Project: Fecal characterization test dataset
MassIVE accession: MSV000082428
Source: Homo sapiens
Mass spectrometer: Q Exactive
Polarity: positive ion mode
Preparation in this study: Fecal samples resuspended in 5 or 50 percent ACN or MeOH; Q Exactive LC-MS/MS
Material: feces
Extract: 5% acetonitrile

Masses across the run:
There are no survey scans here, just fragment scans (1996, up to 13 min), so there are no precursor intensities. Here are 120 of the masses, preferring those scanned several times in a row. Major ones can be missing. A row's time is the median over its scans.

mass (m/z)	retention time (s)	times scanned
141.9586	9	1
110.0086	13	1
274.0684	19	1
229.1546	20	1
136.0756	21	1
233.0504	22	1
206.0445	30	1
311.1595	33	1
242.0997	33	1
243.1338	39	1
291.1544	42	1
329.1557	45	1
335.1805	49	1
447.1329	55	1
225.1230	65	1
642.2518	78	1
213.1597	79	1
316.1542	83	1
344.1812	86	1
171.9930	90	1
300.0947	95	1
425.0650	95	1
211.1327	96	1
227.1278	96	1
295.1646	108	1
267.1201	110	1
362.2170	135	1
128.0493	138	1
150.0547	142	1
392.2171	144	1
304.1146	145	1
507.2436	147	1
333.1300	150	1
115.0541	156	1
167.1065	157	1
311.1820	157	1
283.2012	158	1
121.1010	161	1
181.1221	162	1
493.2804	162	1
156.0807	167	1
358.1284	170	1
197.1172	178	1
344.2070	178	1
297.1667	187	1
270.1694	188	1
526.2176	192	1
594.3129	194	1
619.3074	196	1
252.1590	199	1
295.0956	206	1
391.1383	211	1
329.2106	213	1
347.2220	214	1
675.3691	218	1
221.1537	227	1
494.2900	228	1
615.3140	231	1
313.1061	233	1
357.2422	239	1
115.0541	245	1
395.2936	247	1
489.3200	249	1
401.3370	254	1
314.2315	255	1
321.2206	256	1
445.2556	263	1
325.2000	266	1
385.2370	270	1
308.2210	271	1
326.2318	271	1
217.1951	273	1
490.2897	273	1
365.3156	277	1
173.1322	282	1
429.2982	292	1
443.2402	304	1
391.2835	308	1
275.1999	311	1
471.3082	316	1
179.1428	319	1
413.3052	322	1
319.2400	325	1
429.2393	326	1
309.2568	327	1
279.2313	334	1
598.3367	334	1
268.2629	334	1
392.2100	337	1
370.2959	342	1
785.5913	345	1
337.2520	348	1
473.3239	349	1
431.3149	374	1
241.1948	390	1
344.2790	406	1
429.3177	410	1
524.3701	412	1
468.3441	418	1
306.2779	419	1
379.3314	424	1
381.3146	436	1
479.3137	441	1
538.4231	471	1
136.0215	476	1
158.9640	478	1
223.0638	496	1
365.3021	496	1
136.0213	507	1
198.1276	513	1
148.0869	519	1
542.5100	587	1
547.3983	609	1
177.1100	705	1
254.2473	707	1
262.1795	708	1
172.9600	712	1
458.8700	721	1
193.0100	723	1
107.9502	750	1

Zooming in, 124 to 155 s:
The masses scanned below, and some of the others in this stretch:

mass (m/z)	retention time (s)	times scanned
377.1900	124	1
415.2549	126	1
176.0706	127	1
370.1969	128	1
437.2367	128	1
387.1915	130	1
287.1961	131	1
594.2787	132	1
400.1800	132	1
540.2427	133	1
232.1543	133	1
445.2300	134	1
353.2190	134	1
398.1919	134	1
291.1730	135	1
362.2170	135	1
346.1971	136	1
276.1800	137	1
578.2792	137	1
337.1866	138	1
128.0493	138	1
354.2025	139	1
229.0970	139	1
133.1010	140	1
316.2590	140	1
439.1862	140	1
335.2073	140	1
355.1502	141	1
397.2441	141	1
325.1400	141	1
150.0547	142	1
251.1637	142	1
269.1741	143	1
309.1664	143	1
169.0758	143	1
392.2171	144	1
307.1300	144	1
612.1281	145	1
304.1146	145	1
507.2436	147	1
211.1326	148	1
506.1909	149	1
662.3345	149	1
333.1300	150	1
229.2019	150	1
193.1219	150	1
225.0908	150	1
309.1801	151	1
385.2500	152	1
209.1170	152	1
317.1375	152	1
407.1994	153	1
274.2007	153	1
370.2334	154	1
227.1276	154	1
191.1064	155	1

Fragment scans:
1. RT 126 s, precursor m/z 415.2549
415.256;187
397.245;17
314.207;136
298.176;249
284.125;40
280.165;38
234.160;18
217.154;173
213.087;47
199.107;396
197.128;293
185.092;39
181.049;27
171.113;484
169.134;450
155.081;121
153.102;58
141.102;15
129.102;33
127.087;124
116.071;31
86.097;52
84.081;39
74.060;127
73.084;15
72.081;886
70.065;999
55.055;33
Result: Likely formula C19H34N4O6 ([M+H]+, ion C19H35N4O6+). Likely class: Polypeptides.
Structure candidates for C19H34N4O6 [M+H]+, most likely first: 0.21 CC(C)C(NC(=O)C(NC(=O)C1CCCN1C(=O)C(N)C(C)O)C(C)C)C(=O)O (in silico); 0.79 not listed
Peak assignments: m/z 415.256 precursor; m/z 314.207 C15H28N3O4+; m/z 298.176 C14H24N3O4+; m/z 284.125 C12H18N3O5+; m/z 217.154 C10H21N2O3+; m/z 213.087 C9H13N2O4+; m/z 199.107 C9H15N2O3+; m/z 197.128 C10H17N2O2+; m/z 171.113 C8H15N2O2+; m/z 169.134 C9H17N2O+; m/z 155.081 C7H11N2O2+; m/z 153.102 C8H13N2O+; m/z 127.087 C6H11N2O+; m/z 86.097 C5H12N+; m/z 74.060 C3H8NO+; m/z 72.081 C4H10N+; m/z 70.065 C4H8N+

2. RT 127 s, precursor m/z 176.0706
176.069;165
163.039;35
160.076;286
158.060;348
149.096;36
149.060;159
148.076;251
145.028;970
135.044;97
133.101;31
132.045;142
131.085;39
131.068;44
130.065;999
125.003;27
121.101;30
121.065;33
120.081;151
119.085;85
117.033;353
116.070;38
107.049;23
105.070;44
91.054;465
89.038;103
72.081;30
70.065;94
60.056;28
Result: Ion formula C10H10NO2+; adduct and structure open.
Peak assignments: m/z 176.069 precursor; m/z 158.060 C10H8NO+ (H2O lost); m/z 149.060 C9H9O2+ (HCN lost); m/z 148.076 C9H10NO+ (CO lost); m/z 145.028 C9H5O2+ (CH5N lost); m/z 135.044 C8H7O2+ (C2H3N lost); m/z 132.045 C8H6NO+ (C2H4O lost); m/z 130.065 C9H8N+ (CH2O2 lost); m/z 120.081 C8H10N+ (C2O2 lost); m/z 117.033 C8H5O+ (C2H5NO lost); m/z 105.070 C8H9+ (C2HNO2 lost); m/z 91.054 C7H7+ (C3H3NO2 lost); m/z 89.038 C7H5+ (C3H5NO2 lost)

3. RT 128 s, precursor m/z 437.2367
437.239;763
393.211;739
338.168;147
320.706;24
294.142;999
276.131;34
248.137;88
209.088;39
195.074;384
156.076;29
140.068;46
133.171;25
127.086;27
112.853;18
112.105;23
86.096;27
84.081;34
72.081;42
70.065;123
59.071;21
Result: Elutes with scan 1, and the two masses fit one molecule, C19H34N4O6, as [M+H]+ there and [M+Na]+ here. So this ion is probably C19H34N4NaO6+.
Structure candidates for C19H34N4O6 [M+Na]+, most likely first: 0.12 CC(C)C(NC(=O)C(NC(=O)C1CCCN1C(=O)C(N)C(C)O)C(C)C)C(=O)O (in silico); 0.04 CC(C)C(N)C(=O)N1CCCC1C(=O)NC(C(=O)NC(C(=O)O)C(C)C)C(C)O (in silico); 0.84 not listed
Peak assignments: m/z 437.239 precursor; m/z 393.211 C17H30N4NaO5+ (C2H4O lost); m/z 338.168 C14H25N3NaO5+ (C5H9NO lost); m/z 294.142 C12H21N3NaO4+; m/z 248.137 C11H19N3NaO2+; m/z 195.074 C7H12N2NaO3+; m/z 140.068 C5H11NNaO2+; m/z 72.081 C4H10N+; m/z 70.065 C4H8N+

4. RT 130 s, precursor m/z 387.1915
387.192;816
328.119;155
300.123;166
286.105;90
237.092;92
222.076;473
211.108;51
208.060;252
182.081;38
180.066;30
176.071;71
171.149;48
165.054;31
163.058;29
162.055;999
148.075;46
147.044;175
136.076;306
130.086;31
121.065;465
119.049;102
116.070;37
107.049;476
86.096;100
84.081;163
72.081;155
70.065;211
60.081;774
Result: Likely formula C21H27N2O5 ([M]+, ion C21H27N2O5+). Likely class: Carboxylic acids and derivatives.
Structure candidates for C21H27N2O5 [M]+, most likely first: 0.22 C[N+](C)(C)C(Cc1ccc(O)cc1)C(=O)NC(Cc1ccc(O)cc1)C(=O)O (in silico); 0.78 not listed
Peak assignments: m/z 387.192 precursor; m/z 328.119 C18H18NO5+ (C3H9N lost); m/z 300.123 C17H18NO4+ (C4H9NO lost); m/z 237.092 C16H13O2+; m/z 222.076 C11H12NO4+; m/z 211.108 C10H15N2O3+; m/z 208.060 C10H10NO4+; m/z 176.071 C10H10NO2+; m/z 171.149 C9H19N2O+; m/z 162.055 C9H8NO2+; m/z 148.075 C9H10NO+; m/z 147.044 C9H7O2+; m/z 136.076 C8H10NO+; m/z 121.065 C8H9O+; m/z 119.049 C8H7O+; m/z 107.049 C7H7O+; m/z 86.096 C5H12N+; m/z 84.081 C5H10N+; m/z 72.081 C4H10N+; m/z 70.065 C4H8N+; m/z 60.081 C3H10N+

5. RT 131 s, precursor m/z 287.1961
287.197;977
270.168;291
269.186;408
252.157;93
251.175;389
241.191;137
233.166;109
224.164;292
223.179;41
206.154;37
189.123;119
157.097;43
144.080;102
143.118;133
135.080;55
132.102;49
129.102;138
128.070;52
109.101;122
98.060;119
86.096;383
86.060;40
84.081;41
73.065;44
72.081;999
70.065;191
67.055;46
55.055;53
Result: Likely formula C14H26N2O4 ([M+H]+, ion C14H27N2O4+).
Peak assignments: m/z 287.197 precursor; m/z 269.186 C14H25N2O3+ (H2O lost); m/z 251.175 C14H23N2O2+ (2 H2O lost); m/z 241.191 C13H25N2O2+ (CH2O2 lost); m/z 233.166 C14H21N2O+ (3 H2O lost); m/z 224.164 C13H22NO2+ (CH5NO2 lost); m/z 189.123 C8H17N2O3+ (C6H10O lost); m/z 157.097 C7H13N2O2+; m/z 144.080 C10H10N+; m/z 143.118 C7H15N2O+; m/z 135.080 C9H11O+; m/z 132.102 C6H14NO2+; m/z 129.102 C6H13N2O+; m/z 128.070 C6H10NO2+; m/z 109.101 C8H13+; m/z 98.060 C5H8NO+; m/z 86.096 C5H12N+; m/z 86.060 C4H8NO+; m/z 84.081 C5H10N+; m/z 73.065 C4H9O+; m/z 72.081 C4H10N+; m/z 70.065 C4H8N+; m/z 67.055 C5H7+; m/z 55.055 C4H7+

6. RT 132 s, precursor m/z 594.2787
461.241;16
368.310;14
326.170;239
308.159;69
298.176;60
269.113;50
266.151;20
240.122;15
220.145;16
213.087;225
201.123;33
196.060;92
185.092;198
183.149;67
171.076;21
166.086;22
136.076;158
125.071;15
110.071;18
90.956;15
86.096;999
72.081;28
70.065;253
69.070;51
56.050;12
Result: Likely formula C27H39N5O10 ([M+H]+, ion C27H40N5O10+). Likely class: Polypeptides.
Structure candidates for C27H39N5O10 [M+H]+, most likely first: 0.19 CCC(C)C(NC(=O)C1CCCN1C(=O)C(N)CC(=O)O)C(=O)NC(Cc1ccc(O)cc1)C(=O)NC(CO)C(=O)O (in silico); 0.81 not listed
Peak assignments: m/z 326.170 C15H24N3O5+; m/z 308.159 C15H22N3O4+; m/z 298.176 C14H24N3O4+; m/z 269.113 C12H17N2O5+; m/z 213.087 C9H13N2O4+; m/z 196.060 C9H10NO4+; m/z 185.092 C8H13N2O3+; m/z 183.149 C10H19N2O+; m/z 136.076 C8H10NO+; m/z 86.096 C5H12N+; m/z 70.065 C4H8N+; m/z 69.070 C5H9+

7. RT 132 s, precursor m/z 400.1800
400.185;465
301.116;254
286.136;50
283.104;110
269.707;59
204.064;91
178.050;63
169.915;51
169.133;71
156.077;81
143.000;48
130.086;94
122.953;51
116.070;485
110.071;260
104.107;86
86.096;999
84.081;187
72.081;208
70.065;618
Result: By mass alone: 130.086 C6H12NO2+, 116.070 C5H10NO2+, 110.071 C5H8N3+, 104.107 C5H14NO+, 86.096 C5H12N+, 84.081 C5H10N+, 72.081 C4H10N+, 70.065 C4H8N+. Commonly read as 110.071 (histidine immonium), 86.096 (leucine or isoleucine immonium), 84.081 (lysine or pipecolate immonium), though other structures fit.

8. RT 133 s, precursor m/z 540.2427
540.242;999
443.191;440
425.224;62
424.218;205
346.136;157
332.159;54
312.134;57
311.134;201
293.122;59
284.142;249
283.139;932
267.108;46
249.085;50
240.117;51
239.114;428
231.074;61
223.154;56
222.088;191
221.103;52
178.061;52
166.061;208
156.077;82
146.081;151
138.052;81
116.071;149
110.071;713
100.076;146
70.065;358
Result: Likely formula C25H35N5O7 ([M+Na]+, ion C25H35N5NaO7+).
Structure candidates for C25H35N5O7 [M+Na]+, most likely first: 0.17 O=C1CCC(C(=O)N2CCCC2C(=O)N2CCCC2C(=O)N2CCCC2C(=O)N2CCCC2C(=O)O)N1 (in silico); 0.83 not listed
Peak assignments: m/z 540.242 precursor; m/z 332.159 C15H23N3NaO4+; m/z 312.134 C17H18N3O3+; m/z 293.122 C11H18N4NaO4+; m/z 283.139 C12H19N4O4+; m/z 249.085 C10H14N2NaO4+; m/z 239.114 C10H15N4O3+; m/z 231.074 C10H12N2NaO3+; m/z 223.154 C10H23O5+; m/z 222.088 C10H12N3O3+; m/z 178.061 C8H8N3O2+; m/z 166.061 C7H8N3O2+; m/z 156.077 C6H10N3O2+; m/z 146.081 C6H12NO3+; m/z 138.052 C5H9NNaO2+; m/z 116.071 C5H10NO2+; m/z 110.071 C5H8N3+; m/z 100.076 C5H10NO+; m/z 70.065 C4H8N+

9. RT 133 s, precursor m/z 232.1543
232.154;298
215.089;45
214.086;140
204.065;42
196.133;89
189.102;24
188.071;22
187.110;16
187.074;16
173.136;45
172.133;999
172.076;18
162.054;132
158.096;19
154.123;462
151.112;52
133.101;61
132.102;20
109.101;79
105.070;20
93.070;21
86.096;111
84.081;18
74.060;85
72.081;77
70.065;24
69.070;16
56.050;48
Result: Ion formula C11H22NO4+; adduct and structure open.
Peak assignments: m/z 232.154 precursor; m/z 196.133 C11H18NO2+ (2 H2O lost); m/z 172.133 C9H18NO2+ (C2H4O2 lost); m/z 154.123 C9H16NO+ (C2H6O3 lost); m/z 151.112 C10H15O+; m/z 133.101 C10H13+; m/z 109.101 C8H13+; m/z 86.096 C5H12N+; m/z 74.060 C3H8NO+; m/z 72.081 C4H10N+; m/z 56.050 C3H6N+

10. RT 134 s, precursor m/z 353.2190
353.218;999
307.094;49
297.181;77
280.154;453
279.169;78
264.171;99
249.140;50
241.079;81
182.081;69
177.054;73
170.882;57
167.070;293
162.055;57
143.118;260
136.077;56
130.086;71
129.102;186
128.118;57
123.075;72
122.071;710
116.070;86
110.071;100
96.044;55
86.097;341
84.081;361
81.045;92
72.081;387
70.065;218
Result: By mass alone: 143.118 C7H15N2O+, 130.086 C6H12NO2+, 129.102 C6H13N2O+, 128.118 C6H14N3+, 122.071 C6H8N3+, 116.070 C5H10NO2+, 110.071 C5H8N3+, 86.097 C5H12N+, 84.081 C5H10N+, 81.045 C4H5N2+, 72.081 C4H10N+, 70.065 C4H8N+. Commonly read as 86.097 (leucine or isoleucine immonium), 84.081 (lysine or pipecolate immonium), 70.065 (proline immonium), though other structures fit.

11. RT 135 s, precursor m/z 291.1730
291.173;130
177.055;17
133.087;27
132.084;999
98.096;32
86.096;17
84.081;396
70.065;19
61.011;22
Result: Likely formula C13H26N2O3S ([M+H]+, ion C13H27N2O3S+). Likely class: Carboxylic acids and derivatives.
Peak assignments: m/z 291.173 precursor; m/z 132.084 C6H14NS+; m/z 84.081 C5H10N+

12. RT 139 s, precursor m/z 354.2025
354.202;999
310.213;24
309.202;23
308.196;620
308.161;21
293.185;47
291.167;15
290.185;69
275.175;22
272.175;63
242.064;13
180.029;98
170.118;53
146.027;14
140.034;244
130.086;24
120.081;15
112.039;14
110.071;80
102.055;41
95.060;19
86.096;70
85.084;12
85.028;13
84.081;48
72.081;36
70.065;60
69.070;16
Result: Neutral losses: CH2O2 to 308.196. Candidate ion formulas, none certain: C17H28N3O5+ 0.66. The first would be C17H27N3O5 as [M+H]+. Assuming C17H28N3O5+: fragments: 308.196 C16H26N3O3+, 293.185 C16H25N2O3+, 290.185 C16H24N3O2+, 272.175 C16H22N3O+, 180.029 C8H6NO4+, 170.118 C9H16NO2+, 140.034 C6H6NO3+, 110.071 C5H8N3+, 102.055 C4H8NO2+, 86.096 C5H12N+, 84.081 C5H10N+, 72.081 C4H10N+, 70.065 C4H8N+.

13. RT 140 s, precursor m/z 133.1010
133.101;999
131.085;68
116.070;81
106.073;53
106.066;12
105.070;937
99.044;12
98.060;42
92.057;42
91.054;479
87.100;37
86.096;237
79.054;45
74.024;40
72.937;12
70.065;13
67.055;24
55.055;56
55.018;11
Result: Neutral losses: C2H4 to 105.070, C3H6 to 91.054. By mass alone: 131.085 C10H11+, 105.070 C8H9+, 91.054 C7H7+, 55.055 C4H7+. Commonly read as 91.054 (benzyl or tropylium), though other structures fit.

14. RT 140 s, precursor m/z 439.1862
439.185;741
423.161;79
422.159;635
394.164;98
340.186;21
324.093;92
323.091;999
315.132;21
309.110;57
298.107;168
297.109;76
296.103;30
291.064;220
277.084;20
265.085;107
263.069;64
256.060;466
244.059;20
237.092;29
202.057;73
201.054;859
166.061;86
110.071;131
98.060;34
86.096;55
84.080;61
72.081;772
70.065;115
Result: Likely formula C24H26N2O6 ([M+H]+, ion C24H27N2O6+).
Peak assignments: m/z 439.185 precursor; m/z 422.159 C24H24NO6+ (NH3 lost); m/z 394.164 C23H24NO5+ (CH3NO lost); m/z 323.091 C19H15O5+; m/z 298.107 C17H16NO4+; m/z 291.064 C18H11O4+; m/z 265.085 C17H13O3+; m/z 256.060 C14H10NO4+; m/z 201.054 C12H9O3+; m/z 86.096 C5H12N+; m/z 84.080 C5H10N+; m/z 72.081 C4H10N+; m/z 70.065 C4H8N+

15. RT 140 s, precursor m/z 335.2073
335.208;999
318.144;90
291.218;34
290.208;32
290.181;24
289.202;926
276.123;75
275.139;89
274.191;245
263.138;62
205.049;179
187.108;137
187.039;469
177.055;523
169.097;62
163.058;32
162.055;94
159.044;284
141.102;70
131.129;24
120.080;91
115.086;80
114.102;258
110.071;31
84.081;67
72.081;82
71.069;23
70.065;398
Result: Ion formula probably C17H27N4O3+.
Peak assignments: m/z 335.208 precursor; m/z 289.202 C16H25N4O+ (CH2O2 lost); m/z 275.139 C15H19N2O3+ (C2H8N2 lost); m/z 274.191 C16H24N3O+ (CH3NO2 lost); m/z 263.138 C14H19N2O3+ (C3H8N2 lost); m/z 187.108 C8H15N2O3+; m/z 177.055 C10H9O3+; m/z 169.097 C8H13N2O2+; m/z 162.055 C9H8NO2+; m/z 159.044 C10H7O2+; m/z 141.102 C7H13N2O+; m/z 120.080 C8H10N+; m/z 115.086 C5H11N2O+; m/z 114.102 C5H12N3+; m/z 84.081 C5H10N+; m/z 72.081 C4H10N+; m/z 70.065 C4H8N+

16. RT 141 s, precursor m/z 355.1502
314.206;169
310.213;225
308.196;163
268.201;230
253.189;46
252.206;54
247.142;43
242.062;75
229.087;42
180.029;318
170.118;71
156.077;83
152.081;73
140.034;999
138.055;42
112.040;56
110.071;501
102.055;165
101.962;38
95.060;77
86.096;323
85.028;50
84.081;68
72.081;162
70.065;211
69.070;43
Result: By mass alone: 170.118 C9H16NO2+, 152.081 C7H10N3O+, 140.034 C6H6NO3+, 112.040 C5H6NO2+, 110.071 C5H8N3+, 102.055 C4H8NO2+, 95.060 C5H7N2+, 86.096 C5H12N+, 84.081 C5H10N+, 72.081 C4H10N+, 70.065 C4H8N+. Commonly read as 110.071 (histidine immonium), 86.096 (leucine or isoleucine immonium), 70.065 (proline immonium), though other structures fit.

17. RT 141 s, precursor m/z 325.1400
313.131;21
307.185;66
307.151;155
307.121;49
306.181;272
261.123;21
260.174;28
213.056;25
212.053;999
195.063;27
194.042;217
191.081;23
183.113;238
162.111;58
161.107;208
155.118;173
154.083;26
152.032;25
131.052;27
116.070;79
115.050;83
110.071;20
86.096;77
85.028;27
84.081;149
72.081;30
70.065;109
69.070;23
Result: By mass alone: 161.107 C10H13N2+, 155.118 C8H15N2O+, 116.070 C5H10NO2+, 115.050 C4H7N2O2+, 86.096 C5H12N+, 84.081 C5H10N+, 70.065 C4H8N+.

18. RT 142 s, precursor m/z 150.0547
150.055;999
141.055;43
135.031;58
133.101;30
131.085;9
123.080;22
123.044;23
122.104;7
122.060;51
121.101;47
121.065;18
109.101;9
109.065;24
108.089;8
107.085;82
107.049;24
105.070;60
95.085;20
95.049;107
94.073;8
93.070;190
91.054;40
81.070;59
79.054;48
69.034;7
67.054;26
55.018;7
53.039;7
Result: Likely formula C8H7NO2 ([M+H]+, ion C8H8NO2+).

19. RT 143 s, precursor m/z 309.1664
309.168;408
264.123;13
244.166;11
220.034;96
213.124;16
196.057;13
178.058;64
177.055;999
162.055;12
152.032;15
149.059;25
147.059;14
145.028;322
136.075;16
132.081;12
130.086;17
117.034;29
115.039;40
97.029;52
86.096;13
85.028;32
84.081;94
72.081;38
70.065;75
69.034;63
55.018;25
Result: Ion formula probably C12H25N2O7+. The call may need more than this one scan.
Structure candidates for C12H24N2O7 [M+H]+, most likely first: 0.35 fructosyl-lysine, NC(CCCCNCC(=O)C(O)C(O)C(O)CO)C(=O)O; 0.65 not listed
Peak assignments: m/z 309.168 precursor; m/z 177.055 C10H9O3+; m/z 145.028 C9H5O2+; m/z 115.039 C5H7O3+; m/z 97.029 C5H5O2+; m/z 84.081 C5H10N+; m/z 70.065 C4H8N+; m/z 69.034 C4H5O+

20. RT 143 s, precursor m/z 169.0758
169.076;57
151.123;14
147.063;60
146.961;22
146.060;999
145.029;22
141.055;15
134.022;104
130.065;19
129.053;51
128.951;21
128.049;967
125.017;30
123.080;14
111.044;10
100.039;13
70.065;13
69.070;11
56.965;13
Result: Probably not a sample metabolite as such: calcium adduct ion, CaC5H13N4+.

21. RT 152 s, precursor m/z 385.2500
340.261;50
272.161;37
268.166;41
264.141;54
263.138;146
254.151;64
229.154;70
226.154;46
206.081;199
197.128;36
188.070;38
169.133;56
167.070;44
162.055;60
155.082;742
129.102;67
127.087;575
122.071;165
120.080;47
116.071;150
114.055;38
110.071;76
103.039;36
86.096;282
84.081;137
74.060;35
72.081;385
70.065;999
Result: By mass alone: 155.082 C7H11N2O2+, 127.087 C6H11N2O+, 122.071 C6H8N3+, 116.071 C5H10NO2+, 110.071 C5H8N3+, 86.096 C5H12N+, 84.081 C5H10N+, 72.081 C4H10N+, 70.065 C4H8N+. Commonly read as 86.096 (leucine or isoleucine immonium), 70.065 (proline immonium), though other structures fit.

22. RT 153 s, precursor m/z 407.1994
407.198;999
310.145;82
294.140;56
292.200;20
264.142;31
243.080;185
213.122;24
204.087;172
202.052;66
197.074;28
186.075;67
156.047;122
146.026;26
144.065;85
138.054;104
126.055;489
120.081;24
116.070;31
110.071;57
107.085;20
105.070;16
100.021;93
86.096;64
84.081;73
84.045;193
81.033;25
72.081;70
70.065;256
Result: By mass alone: 144.065 C6H10NO3+, 126.055 C6H8NO2+, 116.070 C5H10NO2+, 110.071 C5H8N3+, 86.096 C5H12N+, 84.081 C5H10N+, 84.045 C4H6NO+, 81.033 C5H5O+, 72.081 C4H10N+, 70.065 C4H8N+. Commonly read as 84.045 (glutamate or glutamine fragment), 70.065 (proline immonium), though other structures fit.

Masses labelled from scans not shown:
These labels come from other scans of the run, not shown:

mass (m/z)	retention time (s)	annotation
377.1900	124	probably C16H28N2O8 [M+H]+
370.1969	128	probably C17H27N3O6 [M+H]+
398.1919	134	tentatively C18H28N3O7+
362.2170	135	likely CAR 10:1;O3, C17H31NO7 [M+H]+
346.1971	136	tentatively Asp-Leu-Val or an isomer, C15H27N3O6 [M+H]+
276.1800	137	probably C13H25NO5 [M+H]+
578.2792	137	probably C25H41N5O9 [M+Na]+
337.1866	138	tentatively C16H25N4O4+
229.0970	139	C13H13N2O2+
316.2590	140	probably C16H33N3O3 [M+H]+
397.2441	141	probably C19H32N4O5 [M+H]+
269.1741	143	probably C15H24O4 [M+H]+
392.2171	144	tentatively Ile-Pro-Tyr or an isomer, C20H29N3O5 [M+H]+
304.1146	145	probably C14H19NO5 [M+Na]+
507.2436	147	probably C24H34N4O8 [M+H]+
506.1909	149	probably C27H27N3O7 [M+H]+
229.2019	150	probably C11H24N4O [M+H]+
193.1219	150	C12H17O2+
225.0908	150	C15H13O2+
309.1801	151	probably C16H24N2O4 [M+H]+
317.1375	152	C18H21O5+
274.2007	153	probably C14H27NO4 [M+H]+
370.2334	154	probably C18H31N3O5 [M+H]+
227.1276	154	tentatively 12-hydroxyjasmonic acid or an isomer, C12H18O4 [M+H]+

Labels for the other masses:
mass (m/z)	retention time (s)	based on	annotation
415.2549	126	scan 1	probably C19H34N4O6 [M+H]+
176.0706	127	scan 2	C10H10NO2+
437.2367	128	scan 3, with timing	probably [M+Na]+ of the molecule that gives 415.2549 (C19H34N4O6)
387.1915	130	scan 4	probably C21H27N2O5 [M]+
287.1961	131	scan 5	probably C14H26N2O4 [M+H]+
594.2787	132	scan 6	probably C27H39N5O10 [M+H]+
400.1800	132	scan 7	unassigned
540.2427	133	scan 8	probably C25H35N5O7 [M+Na]+
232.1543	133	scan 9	C11H22NO4+
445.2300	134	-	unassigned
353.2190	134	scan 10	unassigned
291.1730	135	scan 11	probably C13H26N2O3S [M+H]+
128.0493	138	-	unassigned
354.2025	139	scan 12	unassigned
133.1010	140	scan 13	unassigned
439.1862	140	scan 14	probably C24H26N2O6 [M+H]+
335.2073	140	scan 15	tentatively C17H27N4O3+
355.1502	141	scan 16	unassigned
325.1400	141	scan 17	unassigned
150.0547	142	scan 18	probably C8H7NO2 [M+H]+
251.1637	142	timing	probably [M+H-H2O]+ of the molecule that gives 269.1741 (C15H24O4)
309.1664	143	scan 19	tentatively C12H25N2O7+
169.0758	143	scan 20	probably a calcium adduct ion
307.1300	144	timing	probably [M+K]+ of the molecule that gives 269.1741 (C15H24O4)
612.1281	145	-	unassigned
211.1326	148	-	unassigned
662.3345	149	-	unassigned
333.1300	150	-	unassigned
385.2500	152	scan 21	unassigned
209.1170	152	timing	probably [M+H-H2O]+ of the molecule that gives 227.1276 (tentatively 12-hydroxyjasmonic acid or an isomer)
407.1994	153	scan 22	unassigned
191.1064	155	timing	probably [M+H-2H2O]+ of the molecule that gives 227.1276 (tentatively 12-hydroxyjasmonic acid or an isomer)

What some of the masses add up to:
- At 126 s, 2 masses probably come from one molecule, C19H34N4O6: 415.2549 [M+H]+ and 437.2367 [M+Na]+.
- At 143 s, 3 masses probably come from one molecule, C15H24O4: 269.1741 [M+H]+, 307.1300 [M+K]+ and 251.1637 [M+H-H2O]+.
- At 154 s, 3 masses probably come from one molecule, tentatively 12-hydroxyjasmonic acid or an isomer (C12H18O4): 227.1276 [M+H]+, 209.1170 [M+H-H2O]+ and 191.1064 [M+H-2H2O]+.